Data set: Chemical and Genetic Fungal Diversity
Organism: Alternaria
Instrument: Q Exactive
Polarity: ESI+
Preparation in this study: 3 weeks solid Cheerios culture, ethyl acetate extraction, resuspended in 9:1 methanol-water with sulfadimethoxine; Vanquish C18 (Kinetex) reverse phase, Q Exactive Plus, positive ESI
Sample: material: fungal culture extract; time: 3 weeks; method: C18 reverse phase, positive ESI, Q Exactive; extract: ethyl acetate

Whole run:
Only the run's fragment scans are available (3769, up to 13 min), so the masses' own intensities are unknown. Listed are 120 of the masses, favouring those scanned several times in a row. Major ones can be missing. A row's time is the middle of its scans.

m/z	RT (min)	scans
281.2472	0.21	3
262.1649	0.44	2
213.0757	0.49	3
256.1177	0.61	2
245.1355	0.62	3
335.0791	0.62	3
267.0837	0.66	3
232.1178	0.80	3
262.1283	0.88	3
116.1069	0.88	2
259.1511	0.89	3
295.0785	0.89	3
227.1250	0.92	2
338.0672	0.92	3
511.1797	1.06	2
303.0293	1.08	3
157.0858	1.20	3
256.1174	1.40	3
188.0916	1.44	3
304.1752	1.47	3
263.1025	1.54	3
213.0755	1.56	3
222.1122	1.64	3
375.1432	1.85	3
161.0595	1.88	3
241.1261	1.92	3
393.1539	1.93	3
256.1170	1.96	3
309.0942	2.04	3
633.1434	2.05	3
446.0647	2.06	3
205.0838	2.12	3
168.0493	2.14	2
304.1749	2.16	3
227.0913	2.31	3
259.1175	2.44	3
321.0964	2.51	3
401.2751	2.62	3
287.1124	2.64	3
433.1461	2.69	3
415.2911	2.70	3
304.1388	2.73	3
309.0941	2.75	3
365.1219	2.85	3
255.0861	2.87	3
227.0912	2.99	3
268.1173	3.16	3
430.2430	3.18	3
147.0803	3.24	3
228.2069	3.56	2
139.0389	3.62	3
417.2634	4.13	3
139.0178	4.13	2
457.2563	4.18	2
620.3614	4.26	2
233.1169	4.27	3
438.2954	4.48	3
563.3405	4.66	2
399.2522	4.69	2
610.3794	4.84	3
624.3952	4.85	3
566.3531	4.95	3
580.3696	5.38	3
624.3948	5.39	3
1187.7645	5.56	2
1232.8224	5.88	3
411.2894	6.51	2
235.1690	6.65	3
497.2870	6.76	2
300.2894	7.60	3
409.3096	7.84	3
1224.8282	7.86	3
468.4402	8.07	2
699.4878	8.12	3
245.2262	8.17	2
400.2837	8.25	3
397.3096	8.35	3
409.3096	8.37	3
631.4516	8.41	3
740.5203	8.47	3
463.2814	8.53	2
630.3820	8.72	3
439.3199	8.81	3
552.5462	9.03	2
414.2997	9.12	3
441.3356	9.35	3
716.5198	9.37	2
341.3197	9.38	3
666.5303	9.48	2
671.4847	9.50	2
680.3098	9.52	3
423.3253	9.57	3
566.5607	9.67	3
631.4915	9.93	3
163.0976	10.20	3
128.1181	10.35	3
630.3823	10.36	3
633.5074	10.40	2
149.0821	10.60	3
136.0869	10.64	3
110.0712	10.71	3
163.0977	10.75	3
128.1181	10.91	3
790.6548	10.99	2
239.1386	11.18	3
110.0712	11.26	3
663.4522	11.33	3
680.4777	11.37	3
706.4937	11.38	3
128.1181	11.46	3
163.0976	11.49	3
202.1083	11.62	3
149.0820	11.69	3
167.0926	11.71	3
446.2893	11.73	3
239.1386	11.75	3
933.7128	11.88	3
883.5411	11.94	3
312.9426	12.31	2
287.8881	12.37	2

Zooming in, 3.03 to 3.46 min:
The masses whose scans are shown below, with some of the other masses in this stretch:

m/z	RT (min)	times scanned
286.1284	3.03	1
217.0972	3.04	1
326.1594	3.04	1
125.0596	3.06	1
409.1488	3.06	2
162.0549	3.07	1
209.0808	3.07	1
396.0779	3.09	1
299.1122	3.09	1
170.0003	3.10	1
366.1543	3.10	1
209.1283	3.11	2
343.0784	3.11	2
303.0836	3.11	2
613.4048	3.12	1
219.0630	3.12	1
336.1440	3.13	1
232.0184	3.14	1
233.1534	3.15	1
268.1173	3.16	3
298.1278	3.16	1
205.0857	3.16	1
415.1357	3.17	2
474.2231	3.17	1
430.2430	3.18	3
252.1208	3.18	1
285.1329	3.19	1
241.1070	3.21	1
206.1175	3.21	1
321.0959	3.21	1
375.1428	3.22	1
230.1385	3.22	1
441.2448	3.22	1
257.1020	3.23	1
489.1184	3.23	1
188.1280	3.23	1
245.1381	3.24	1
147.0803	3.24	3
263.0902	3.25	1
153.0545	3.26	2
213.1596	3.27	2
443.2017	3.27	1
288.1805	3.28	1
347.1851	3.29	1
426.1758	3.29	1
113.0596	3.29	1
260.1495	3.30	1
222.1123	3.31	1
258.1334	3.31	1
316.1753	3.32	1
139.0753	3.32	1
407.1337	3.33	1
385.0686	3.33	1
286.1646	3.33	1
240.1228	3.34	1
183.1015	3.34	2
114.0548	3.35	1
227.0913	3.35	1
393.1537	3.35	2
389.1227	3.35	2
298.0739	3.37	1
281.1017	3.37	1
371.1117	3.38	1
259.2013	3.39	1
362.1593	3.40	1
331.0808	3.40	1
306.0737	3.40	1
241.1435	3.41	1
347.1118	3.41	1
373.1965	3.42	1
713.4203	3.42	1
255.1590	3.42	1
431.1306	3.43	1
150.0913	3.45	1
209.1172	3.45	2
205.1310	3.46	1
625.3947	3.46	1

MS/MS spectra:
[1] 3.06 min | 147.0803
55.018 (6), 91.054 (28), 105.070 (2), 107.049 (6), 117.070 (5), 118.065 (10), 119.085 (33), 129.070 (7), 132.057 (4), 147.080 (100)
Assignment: Composition C10H11O+; not identified further. (p = 1.00).
Peaks: 147.080: C10H11O+ precursor; 132.057: C9H8O+•; 129.070: C10H9+ (H2O lost); 119.085: C9H11+ (CO lost); 117.070: C9H9+ (CH2O lost); 107.049: C7H7O+ (C3H4 lost); 105.070: C8H9+ (C2H2O lost); 91.054: C7H7+ (C3H4O lost); 55.018: C3H3O+ (C7H8 lost)

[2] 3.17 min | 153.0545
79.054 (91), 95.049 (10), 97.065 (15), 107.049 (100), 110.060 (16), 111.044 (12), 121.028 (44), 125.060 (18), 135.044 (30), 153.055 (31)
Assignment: Composition C8H9O3+; not identified further. (p = 1.00).
Peaks: 153.055: C8H9O3+ precursor; 135.044: C8H7O2+ (H2O lost); 125.060: C7H9O2+ (CO lost); 121.028: C7H5O2+ (CH4O lost); 111.044: C6H7O2+ (C2H2O lost); 107.049: C7H7O+ (CH2O2 lost); 97.065: C6H9O+ (C2O2 lost); 95.049: C6H7O+ (C2H2O2 lost); 79.054: C6H7+ (C2H2O3 lost)

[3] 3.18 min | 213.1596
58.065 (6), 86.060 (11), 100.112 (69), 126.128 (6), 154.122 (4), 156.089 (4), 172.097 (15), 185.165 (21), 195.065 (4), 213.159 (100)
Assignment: C11H21N2O2+; most likely C11H20N2O2 as [M+H]+. No structure assigned. (p = 0.97).
Peaks: 213.159: C11H21N2O2+ precursor; 185.165: C10H21N2O+ (CO lost); 154.122: C9H16NO+ (C2H5NO lost); 126.128: C8H16N+ (C3H5NO2 lost); 100.112: C6H14N+ (C5H7NO2 lost); 86.060: C4H8NO+ (C7H13NO lost); 58.065: C3H8N+ (C8H13NO2 lost)

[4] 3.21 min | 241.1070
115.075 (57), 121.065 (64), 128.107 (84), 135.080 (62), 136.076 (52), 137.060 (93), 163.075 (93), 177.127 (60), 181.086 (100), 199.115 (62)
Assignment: Ion formula probably C12H17O5+. (p = 0.81).
Chance of each structure for C12H16O5 [M+H]+: Modiolide E, CC(=O)OC1C=CC(O)C=CC(=O)OC(C)C1: 0.14; COC(=O)C1C2CCC3C(OC(=O)C31)C2CO: 0.07; COC(=O)C1C2CC3C(OC(=O)C31)C2CCO: 0.05; other: 0.74
Peaks: 181.086: C10H13O3+ (C2H4O2 lost); 163.075: C10H11O2+ (C2H6O3 lost); 137.060: C8H9O2+ (C4H8O3 lost); 135.080: C9H11O+ (C3H6O4 lost); 121.065: C8H9O+ (C4H8O4 lost); 115.075: C6H11O2+ (C6H6O3 lost)

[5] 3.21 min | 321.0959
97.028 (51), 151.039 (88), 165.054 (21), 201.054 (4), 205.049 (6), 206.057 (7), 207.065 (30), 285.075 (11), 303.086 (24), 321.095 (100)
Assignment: Composition C16H17O7+; not identified further. (p = 0.99).
Peaks: 321.095: C16H17O7+ precursor; 303.086: C16H15O6+ (H2O lost); 285.075: C16H13O5+ (2 H2O lost); 207.065: C11H11O4+ (C5H6O3 lost); 205.049: C11H9O4+ (C5H8O3 lost); 201.054: C12H9O3+ (C4H8O4 lost); 165.054: C9H9O3+ (C7H8O4 lost); 151.039: C8H7O3+ (C8H10O4 lost); 97.028: C5H5O2+

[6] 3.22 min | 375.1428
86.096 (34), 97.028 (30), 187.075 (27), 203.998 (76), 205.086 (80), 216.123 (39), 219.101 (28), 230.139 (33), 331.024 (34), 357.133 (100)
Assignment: Losses from the precursor: H2O to 357.133. Fragments with one fitting formula: 97.028 C5H5O2+, 86.096 C5H12N+. Formula: undetermined. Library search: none.

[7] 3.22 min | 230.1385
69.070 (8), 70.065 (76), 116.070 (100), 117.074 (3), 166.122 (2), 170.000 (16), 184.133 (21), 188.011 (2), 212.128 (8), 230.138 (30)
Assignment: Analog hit: 3-hydroxydecanoyl proline | CCCCCCCC(O)CC(=O)N1CCCC1C(=O)O | [M+H]+ | delta -56.0626 | -C4H8. 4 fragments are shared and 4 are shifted. Formula C11H19NO4, [M+H]+. Suggests C4H8 fewer (shorter chain). Treat the relationship as a lead only.
Peaks: 230.138: C11H20NO4+ precursor; 212.128: C11H18NO3+ (H2O lost); 184.133: C10H18NO2+ (CH2O2 lost); 166.122: C10H16NO+ (CH2O2 + H2O lost); 116.070: C5H10NO2+ (C6H10O2 lost); 70.065: C4H8N+ (C7H12O4 lost); 69.070: C5H9+ (C6H11NO4 lost)

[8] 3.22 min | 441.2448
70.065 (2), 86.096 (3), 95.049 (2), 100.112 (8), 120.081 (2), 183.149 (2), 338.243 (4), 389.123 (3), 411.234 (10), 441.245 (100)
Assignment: Losses from the precursor: CH2O to 411.234. Fragments with one fitting formula: 120.081 C8H10N+, 100.112 C6H14N+, 95.049 C6H7O+, 86.096 C5H12N+, 70.065 C4H8N+. Formula: undetermined. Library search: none.

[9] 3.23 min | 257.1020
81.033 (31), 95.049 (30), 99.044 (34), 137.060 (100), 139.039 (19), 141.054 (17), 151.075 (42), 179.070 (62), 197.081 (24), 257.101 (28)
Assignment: Losses from the precursor: C2H4O2 to 197.081, C6H10O5 to 95.049. Fragments with one fitting formula: 141.054 C7H9O3+, 139.039 C7H7O3+, 99.044 C5H7O2+, 95.049 C6H7O+, 81.033 C5H5O+. Formula: undetermined. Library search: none.

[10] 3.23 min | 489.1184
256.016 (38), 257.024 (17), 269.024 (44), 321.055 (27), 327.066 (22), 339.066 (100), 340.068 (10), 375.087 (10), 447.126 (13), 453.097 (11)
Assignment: Losses from the precursor: 2 H2O to 453.097, C6H10O5 to 327.066. Ranked ion formulas (unconfirmed): C22H26NaO9S+ 0.23. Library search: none.

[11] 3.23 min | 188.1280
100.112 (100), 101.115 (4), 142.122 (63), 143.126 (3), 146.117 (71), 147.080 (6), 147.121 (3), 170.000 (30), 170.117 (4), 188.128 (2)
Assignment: C9H18NO3+; most likely C9H17NO3 as [M+H]+. No structure assigned. (p = 0.98).
Chance of each structure for C9H17NO3 [M+H]+: 2-acetamidoheptanoic acid, CCCCCC(NC(C)=O)C(=O)O: 0.32; other: 0.68
Peaks: 188.128: C9H18NO3+ precursor; 170.117: C9H16NO2+ (H2O lost); 146.117: C7H16NO2+ (C2H2O lost); 142.122: C8H16NO+ (CH2O2 lost); 100.112: C6H14N+ (C3H4O3 lost)

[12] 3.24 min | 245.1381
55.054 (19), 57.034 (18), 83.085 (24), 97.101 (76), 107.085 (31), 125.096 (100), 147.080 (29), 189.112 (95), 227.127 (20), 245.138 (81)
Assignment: Losses from the precursor: H2O to 227.127, C6H10O5 to 83.085. Fragments with one fitting formula: 125.096 C8H13O+, 107.085 C8H11+, 97.101 C7H13+, 83.085 C6H11+, 57.034 C3H5O+, 55.054 C4H7+. Formula: undetermined. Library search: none.

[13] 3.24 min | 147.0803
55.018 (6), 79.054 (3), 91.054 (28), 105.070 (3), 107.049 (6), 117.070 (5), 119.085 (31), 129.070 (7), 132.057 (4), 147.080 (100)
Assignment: Composition C10H11O+; not identified further. (p = 1.00).
Peaks: 147.080: C10H11O+ precursor; 132.057: C9H8O+•; 129.070: C10H9+ (H2O lost); 119.085: C9H11+ (CO lost); 117.070: C9H9+ (CH2O lost); 107.049: C7H7O+ (C3H4 lost); 105.070: C8H9+ (C2H2O lost); 91.054: C7H7+ (C3H4O lost); 79.054: C6H7+ (C4H4O lost); 55.018: C3H3O+ (C7H8 lost)

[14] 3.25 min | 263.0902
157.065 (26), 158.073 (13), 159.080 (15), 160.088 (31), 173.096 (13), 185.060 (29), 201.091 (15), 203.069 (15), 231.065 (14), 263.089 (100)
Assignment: Losses from the precursor: CH4O to 231.065, C2H4O2 to 203.069. Ranked ion formulas (unconfirmed): C14H15O5+ 0.89. The first would be C14H14O5 as [M+H]+. Assuming C14H15O5+: assigned product ions: 231.065 C13H11O4+, 203.069 C12H11O3+, 201.091 C13H13O2+, 185.060 C12H9O2+, 173.096 C12H13O+, 159.080 C11H11O+, 157.065 C11H9O+. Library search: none.

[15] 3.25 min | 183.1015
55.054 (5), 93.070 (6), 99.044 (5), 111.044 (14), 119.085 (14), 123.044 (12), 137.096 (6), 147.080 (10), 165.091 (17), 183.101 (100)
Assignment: Composition C10H15O3+; not identified further. (p = 1.00).
Peaks: 183.101: C10H15O3+ precursor; 165.091: C10H13O2+ (H2O lost); 147.080: C10H11O+ (2 H2O lost); 137.096: C9H13O+ (CH2O2 lost); 123.044: C7H7O2+ (C3H8O lost); 119.085: C9H11+ (CH2O2 + H2O lost); 111.044: C6H7O2+ (C4H8O lost); 99.044: C5H7O2+ (C5H8O lost); 93.070: C7H9+ (C3H6O3 lost); 55.054: C4H7+ (C6H8O3 lost)

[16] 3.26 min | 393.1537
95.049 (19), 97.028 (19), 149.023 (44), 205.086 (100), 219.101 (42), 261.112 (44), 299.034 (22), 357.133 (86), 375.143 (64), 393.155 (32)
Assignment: Losses from the precursor: H2O to 375.143, 2 H2O to 357.133, C5H8O4 to 261.112. Fragments with one fitting formula: 97.028 C5H5O2+, 95.049 C6H7O+. Formula: undetermined. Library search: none.

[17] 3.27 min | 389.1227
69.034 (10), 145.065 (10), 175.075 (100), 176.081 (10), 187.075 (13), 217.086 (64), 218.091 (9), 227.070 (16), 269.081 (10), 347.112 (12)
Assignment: Composition C20H21O8+; not identified further. (p = 0.96).
Peaks: 347.112: C18H19O7+ (C2H2O lost); 269.081: C16H13O4+ (C4H8O4 lost); 227.070: C14H11O3+ (C6H10O5 lost); 217.086: C13H13O3+ (C7H8O5 lost); 187.075: C12H11O2+; 175.075: C11H11O2+; 145.065: C10H9O+; 69.034: C4H5O+

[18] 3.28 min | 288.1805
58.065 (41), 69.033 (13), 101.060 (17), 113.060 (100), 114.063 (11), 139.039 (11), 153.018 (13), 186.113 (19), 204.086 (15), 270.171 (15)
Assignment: Composition C14H26NO5+; not identified further. (p = 0.98).
Peaks: 204.086: C8H14NO5+ (C6H12 lost); 186.113: C9H16NO3+ (C5H10O2 lost); 153.018: C7H5O4+; 139.039: C7H7O3+; 113.060: C6H9O2+ (C8H17NO3 lost); 101.060: C5H9O2+ (C9H17NO3 lost); 69.033: C4H5O+

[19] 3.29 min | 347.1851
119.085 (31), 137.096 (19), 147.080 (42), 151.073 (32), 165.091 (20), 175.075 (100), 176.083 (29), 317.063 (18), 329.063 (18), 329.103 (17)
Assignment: Composition C20H27O5+; not identified further. (p = 0.96).
Peaks: 176.083: C11H12O2+•; 175.075: C11H11O2+ (C9H16O3 lost); 165.091: C10H13O2+ (C10H14O3 lost); 147.080: C10H11O+; 137.096: C9H13O+; 119.085: C9H11+

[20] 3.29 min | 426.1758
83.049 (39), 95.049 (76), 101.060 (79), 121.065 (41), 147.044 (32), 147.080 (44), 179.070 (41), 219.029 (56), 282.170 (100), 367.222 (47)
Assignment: Composition C20H28NO9+; not identified further. (p = 0.99).
Peaks: 282.170: C15H24NO4+ (C5H4O5 lost); 219.029: C11H7O5+; 179.070: C10H11O3+; 147.080: C10H11O+; 147.044: C9H7O2+; 121.065: C8H9O+; 101.060: C5H9O2+; 95.049: C6H7O+; 83.049: C5H7O+

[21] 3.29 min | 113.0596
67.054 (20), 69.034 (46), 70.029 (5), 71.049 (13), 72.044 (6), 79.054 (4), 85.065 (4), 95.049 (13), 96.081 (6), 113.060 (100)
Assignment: Composition C6H9O2+; not identified further. (p = 1.00).
Peaks: 113.060: C6H9O2+ precursor; 95.049: C6H7O+ (H2O lost); 85.065: C5H9O+ (CO lost); 71.049: C4H7O+ (C2H2O lost); 69.034: C4H5O+ (C2H4O lost); 67.054: C5H7+ (CH2O2 lost)

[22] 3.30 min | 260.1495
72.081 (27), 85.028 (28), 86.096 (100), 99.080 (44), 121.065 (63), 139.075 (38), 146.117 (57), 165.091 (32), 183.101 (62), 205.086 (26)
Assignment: Composition C12H22NO5+; not identified further. (p = 1.00).
Peaks: 183.101: C10H15O3+ (C2H7NO2 lost); 165.091: C10H13O2+; 139.075: C8H11O2+ (C4H11NO3 lost); 121.065: C8H9O+; 99.080: C6H11O+ (C6H11NO4 lost); 85.028: C4H5O2+ (C8H17NO3 lost)

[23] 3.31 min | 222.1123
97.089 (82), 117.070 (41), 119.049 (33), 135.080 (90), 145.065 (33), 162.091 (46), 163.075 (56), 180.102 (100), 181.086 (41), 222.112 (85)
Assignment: Composition C12H16NO3+; not identified further. (p = 1.00).
Peaks: 222.112: C12H16NO3+ precursor; 181.086: C10H13O3+ (C2H3N lost); 180.102: C10H14NO2+ (C2H2O lost); 163.075: C10H11O2+ (C2H5NO lost); 162.091: C10H12NO+ (C2H4O2 lost); 145.065: C10H9O+ (C2H7NO2 lost); 135.080: C9H11O+ (C3H5NO2 lost); 119.049: C8H7O+ (C4H9NO2 lost); 117.070: C9H9+ (C3H7NO3 lost)

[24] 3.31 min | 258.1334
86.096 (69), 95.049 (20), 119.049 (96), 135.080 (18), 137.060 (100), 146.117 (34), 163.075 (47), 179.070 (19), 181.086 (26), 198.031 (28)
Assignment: Composition C12H20NO5+; not identified further. (p = 0.96).
Peaks: 181.086: C10H13O3+ (C2H7NO2 lost); 179.070: C10H11O3+; 163.075: C10H11O2+; 137.060: C8H9O2+ (C4H11NO3 lost); 135.080: C9H11O+ (C3H9NO4 lost); 119.049: C8H7O+; 95.049: C6H7O+ (C6H13NO4 lost)

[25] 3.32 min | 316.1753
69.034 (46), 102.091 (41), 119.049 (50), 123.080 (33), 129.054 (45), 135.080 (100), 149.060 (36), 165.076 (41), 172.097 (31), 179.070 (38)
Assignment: Ion formula probably C15H26NO6+. This scan alone may not settle the call. (p = 0.82).
Peaks: 172.097: C8H14NO3+ (C7H12O3 lost); 165.076: C6H13O5+ (C9H13NO lost); 149.060: C9H9O2+; 135.080: C9H11O+ (C6H15NO5 lost); 129.054: C6H9O3+ (C9H17NO3 lost); 123.080: C8H11O+ (C7H15NO5 lost); 119.049: C8H7O+; 69.034: C4H5O+

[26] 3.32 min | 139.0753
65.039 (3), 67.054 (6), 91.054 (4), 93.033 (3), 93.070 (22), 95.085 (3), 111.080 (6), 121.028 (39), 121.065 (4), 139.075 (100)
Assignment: Composition C8H11O2+; not identified further.

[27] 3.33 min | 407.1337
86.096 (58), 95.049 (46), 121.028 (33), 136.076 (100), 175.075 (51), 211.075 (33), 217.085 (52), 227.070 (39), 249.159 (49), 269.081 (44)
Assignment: Likely calcium adduct ion: CaC14H27N2O9+. (p = 0.56)

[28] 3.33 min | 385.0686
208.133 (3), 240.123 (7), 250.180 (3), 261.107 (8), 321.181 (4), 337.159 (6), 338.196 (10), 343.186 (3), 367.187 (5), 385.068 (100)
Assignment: Formula: undetermined. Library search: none.

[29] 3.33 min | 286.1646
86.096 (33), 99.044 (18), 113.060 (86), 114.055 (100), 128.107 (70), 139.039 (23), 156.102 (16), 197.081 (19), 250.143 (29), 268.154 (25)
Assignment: C14H24NO5+; most likely C14H23NO5 as [M+H]+. No structure assigned. (p = 0.77).
Peaks: 268.154: C14H22NO4+ (H2O lost); 250.143: C14H20NO3+ (2 H2O lost); 197.081: C10H13O4+ (C4H11NO lost); 156.102: C8H14NO2+ (C6H10O3 lost); 139.039: C7H7O3+ (C7H17NO2 lost); 128.107: C7H14NO+ (C7H10O4 lost); 114.055: C5H8NO2+ (C9H16O3 lost); 113.060: C6H9O2+ (C8H15NO3 lost); 99.044: C5H7O2+ (C9H17NO3 lost); 86.096: C5H12N+

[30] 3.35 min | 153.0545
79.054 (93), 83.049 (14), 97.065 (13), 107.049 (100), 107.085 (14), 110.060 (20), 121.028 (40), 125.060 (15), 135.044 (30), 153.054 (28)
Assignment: Losses from the precursor: H2O to 135.044, CH4O to 121.028, CH2O2 to 107.049, C2H2O3 to 79.054. Fragments with one fitting formula: 125.060 C7H9O2+, 107.049 C7H7O+, 97.065 C6H9O+, 83.049 C5H7O+, 79.054 C6H7+. Formula: undetermined. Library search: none.

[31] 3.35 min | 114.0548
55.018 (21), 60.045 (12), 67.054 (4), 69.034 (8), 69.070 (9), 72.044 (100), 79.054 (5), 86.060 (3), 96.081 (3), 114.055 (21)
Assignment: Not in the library, but it fragments like 5,6-Dihydrouracil (O=C1CCNC(=O)N1) offset by -0.9952 = +CH -N. (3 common, 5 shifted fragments) Formula C5H7NO2, [M+H]+. The formula is firmer than the structure.
Peaks: 114.055: C5H8NO2+ precursor; 86.060: C4H8NO+ (CO lost); 72.044: C3H6NO+ (C2H2O lost); 69.034: C4H5O+ (CH3NO lost); 60.045: C2H6NO+ (C3H2O lost); 55.018: C3H3O+ (C2H5NO lost)

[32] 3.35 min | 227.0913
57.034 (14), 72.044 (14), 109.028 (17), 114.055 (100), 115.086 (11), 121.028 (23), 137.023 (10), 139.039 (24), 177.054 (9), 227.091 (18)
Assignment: C11H15O5+; most likely C11H14O5 as [M+H]+. No structure assigned. Some main peaks are unassigned, so the spectrum may be mixed.

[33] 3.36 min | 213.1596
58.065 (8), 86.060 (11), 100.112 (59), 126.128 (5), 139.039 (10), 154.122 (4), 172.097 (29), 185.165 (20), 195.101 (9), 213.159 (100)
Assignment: C11H21N2O2+; most likely C11H20N2O2 as [M+H]+. No structure assigned. (p = 0.94).
Peaks: 213.159: C11H21N2O2+ precursor; 185.165: C10H21N2O+ (CO lost); 154.122: C9H16NO+ (C2H5NO lost); 126.128: C8H16N+ (C3H5NO2 lost); 100.112: C6H14N+ (C5H7NO2 lost); 86.060: C4H8NO+ (C7H13NO lost); 58.065: C3H8N+ (C8H13NO2 lost)

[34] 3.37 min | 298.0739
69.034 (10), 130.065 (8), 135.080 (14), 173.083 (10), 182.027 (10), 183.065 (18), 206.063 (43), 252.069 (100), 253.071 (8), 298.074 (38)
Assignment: C13H16NO5S+; most likely C13H15NO5S as [M+H]+. No structure assigned. (p = 0.86).
Peaks: 298.074: C13H16NO5S+ precursor; 252.069: C12H14NO3S+ (CH2O2 lost); 206.063: C11H12NOS+ (C2H4O4 lost); 183.065: C9H11O4+ (C4H5NOS lost); 182.027: C8H8NO2S+ (C5H8O3 lost); 135.080: C9H11O+ (C4H5NO4S lost); 130.065: C9H8N+ (C4H8O5S lost); 69.034: C4H5O+

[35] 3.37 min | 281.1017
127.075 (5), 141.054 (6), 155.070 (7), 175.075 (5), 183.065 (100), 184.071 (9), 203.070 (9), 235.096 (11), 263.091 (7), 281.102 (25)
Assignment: C14H17O6+; most likely C14H16O6 as [M+H]+. No structure assigned. (p = 0.88).
Peaks: 281.102: C14H17O6+ precursor; 263.091: C14H15O5+ (H2O lost); 235.096: C13H15O4+ (CH2O2 lost); 203.070: C12H11O3+ (C2H6O3 lost); 183.065: C9H11O4+ (C5H6O2 lost); 175.075: C11H11O2+ (C3H6O4 lost); 155.070: C8H11O3+ (C6H6O3 lost); 141.054: C7H9O3+ (C7H8O3 lost); 127.075: C7H11O2+ (C7H6O4 lost)

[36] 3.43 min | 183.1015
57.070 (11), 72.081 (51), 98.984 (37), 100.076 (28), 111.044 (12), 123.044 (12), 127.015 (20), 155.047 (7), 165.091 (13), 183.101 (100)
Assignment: Composition C10H15O3+; not identified further.

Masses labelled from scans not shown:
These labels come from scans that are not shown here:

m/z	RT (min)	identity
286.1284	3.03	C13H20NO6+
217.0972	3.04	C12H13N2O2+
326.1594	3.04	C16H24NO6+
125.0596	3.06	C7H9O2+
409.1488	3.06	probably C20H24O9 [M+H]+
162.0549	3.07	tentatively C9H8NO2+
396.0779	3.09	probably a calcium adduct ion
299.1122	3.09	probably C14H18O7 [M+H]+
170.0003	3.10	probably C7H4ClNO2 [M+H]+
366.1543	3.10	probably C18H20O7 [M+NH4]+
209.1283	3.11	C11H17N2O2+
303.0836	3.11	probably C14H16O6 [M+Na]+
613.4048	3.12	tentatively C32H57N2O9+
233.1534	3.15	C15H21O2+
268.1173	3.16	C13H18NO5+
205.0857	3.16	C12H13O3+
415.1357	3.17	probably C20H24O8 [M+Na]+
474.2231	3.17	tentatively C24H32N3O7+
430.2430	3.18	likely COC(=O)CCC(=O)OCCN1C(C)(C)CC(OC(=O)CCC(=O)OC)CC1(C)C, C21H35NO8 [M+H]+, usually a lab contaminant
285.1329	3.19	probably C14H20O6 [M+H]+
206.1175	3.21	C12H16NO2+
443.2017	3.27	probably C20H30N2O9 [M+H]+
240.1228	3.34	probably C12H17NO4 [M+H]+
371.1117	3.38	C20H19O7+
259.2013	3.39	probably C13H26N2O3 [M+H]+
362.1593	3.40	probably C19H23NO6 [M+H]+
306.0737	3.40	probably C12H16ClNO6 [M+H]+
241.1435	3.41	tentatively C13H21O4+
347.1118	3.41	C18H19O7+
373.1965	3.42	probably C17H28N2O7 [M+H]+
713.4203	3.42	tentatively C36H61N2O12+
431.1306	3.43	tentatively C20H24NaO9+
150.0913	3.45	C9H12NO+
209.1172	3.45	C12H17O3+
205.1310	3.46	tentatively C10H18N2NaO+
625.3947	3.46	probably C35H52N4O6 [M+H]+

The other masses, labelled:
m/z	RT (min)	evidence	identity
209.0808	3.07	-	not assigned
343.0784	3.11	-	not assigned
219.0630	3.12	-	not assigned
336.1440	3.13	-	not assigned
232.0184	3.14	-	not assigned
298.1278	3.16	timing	probably [M+NH4]+ of the molecule that gives 303.0836 (C14H16O6)
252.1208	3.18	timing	probably [M+Na]+ of the molecule that gives 230.1385 (C11H19NO4)
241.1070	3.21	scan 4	tentatively C12H17O5+
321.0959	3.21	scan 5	C16H17O7+
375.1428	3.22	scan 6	not assigned
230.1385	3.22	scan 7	probably C11H19NO4 [M+H]+
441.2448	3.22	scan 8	not assigned
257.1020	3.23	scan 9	not assigned
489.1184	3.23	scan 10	not assigned
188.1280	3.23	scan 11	probably C9H17NO3 [M+H]+
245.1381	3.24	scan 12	not assigned
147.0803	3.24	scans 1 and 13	C10H11O+
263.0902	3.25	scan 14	not assigned
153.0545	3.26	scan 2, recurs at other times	C8H9O3+ (perhaps background, or a peak's tail)
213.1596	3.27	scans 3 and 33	probably C11H20N2O2 [M+H]+
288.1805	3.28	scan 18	C14H26NO5+
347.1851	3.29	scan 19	C20H27O5+
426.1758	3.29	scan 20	C20H28NO9+
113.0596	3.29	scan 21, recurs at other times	C6H9O2+ (perhaps background, or a peak's tail)
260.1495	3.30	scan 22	C12H22NO5+
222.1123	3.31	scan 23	C12H16NO3+
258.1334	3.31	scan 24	C12H20NO5+
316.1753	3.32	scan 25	tentatively C15H26NO6+
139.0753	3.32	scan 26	probably C8H11O2+
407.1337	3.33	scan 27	probably a calcium adduct ion
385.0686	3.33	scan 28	not assigned
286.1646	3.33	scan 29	probably C14H23NO5 [M+H]+
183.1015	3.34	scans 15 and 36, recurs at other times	C10H15O3+ (perhaps background, or a peak's tail)
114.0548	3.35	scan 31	probably C5H7NO2 [M+H]+
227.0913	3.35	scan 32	probably C11H14O5 [M+H]+ (the spectrum may be mixed)
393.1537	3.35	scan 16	not assigned
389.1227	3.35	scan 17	C20H21O8+
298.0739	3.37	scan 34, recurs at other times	probably C13H15NO5S [M+H]+ (perhaps background, or a peak's tail)
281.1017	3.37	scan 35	probably C14H16O6 [M+H]+
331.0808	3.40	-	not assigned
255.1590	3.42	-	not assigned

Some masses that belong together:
- At 3.11 min, 2 masses probably come from one molecule, C14H16O6: 303.0836 [M+Na]+ and 298.1278 [M+NH4]+.
- At 3.22 min, 2 masses probably come from one molecule, C11H19NO4: 230.1385 [M+H]+ and 252.1208 [M+Na]+.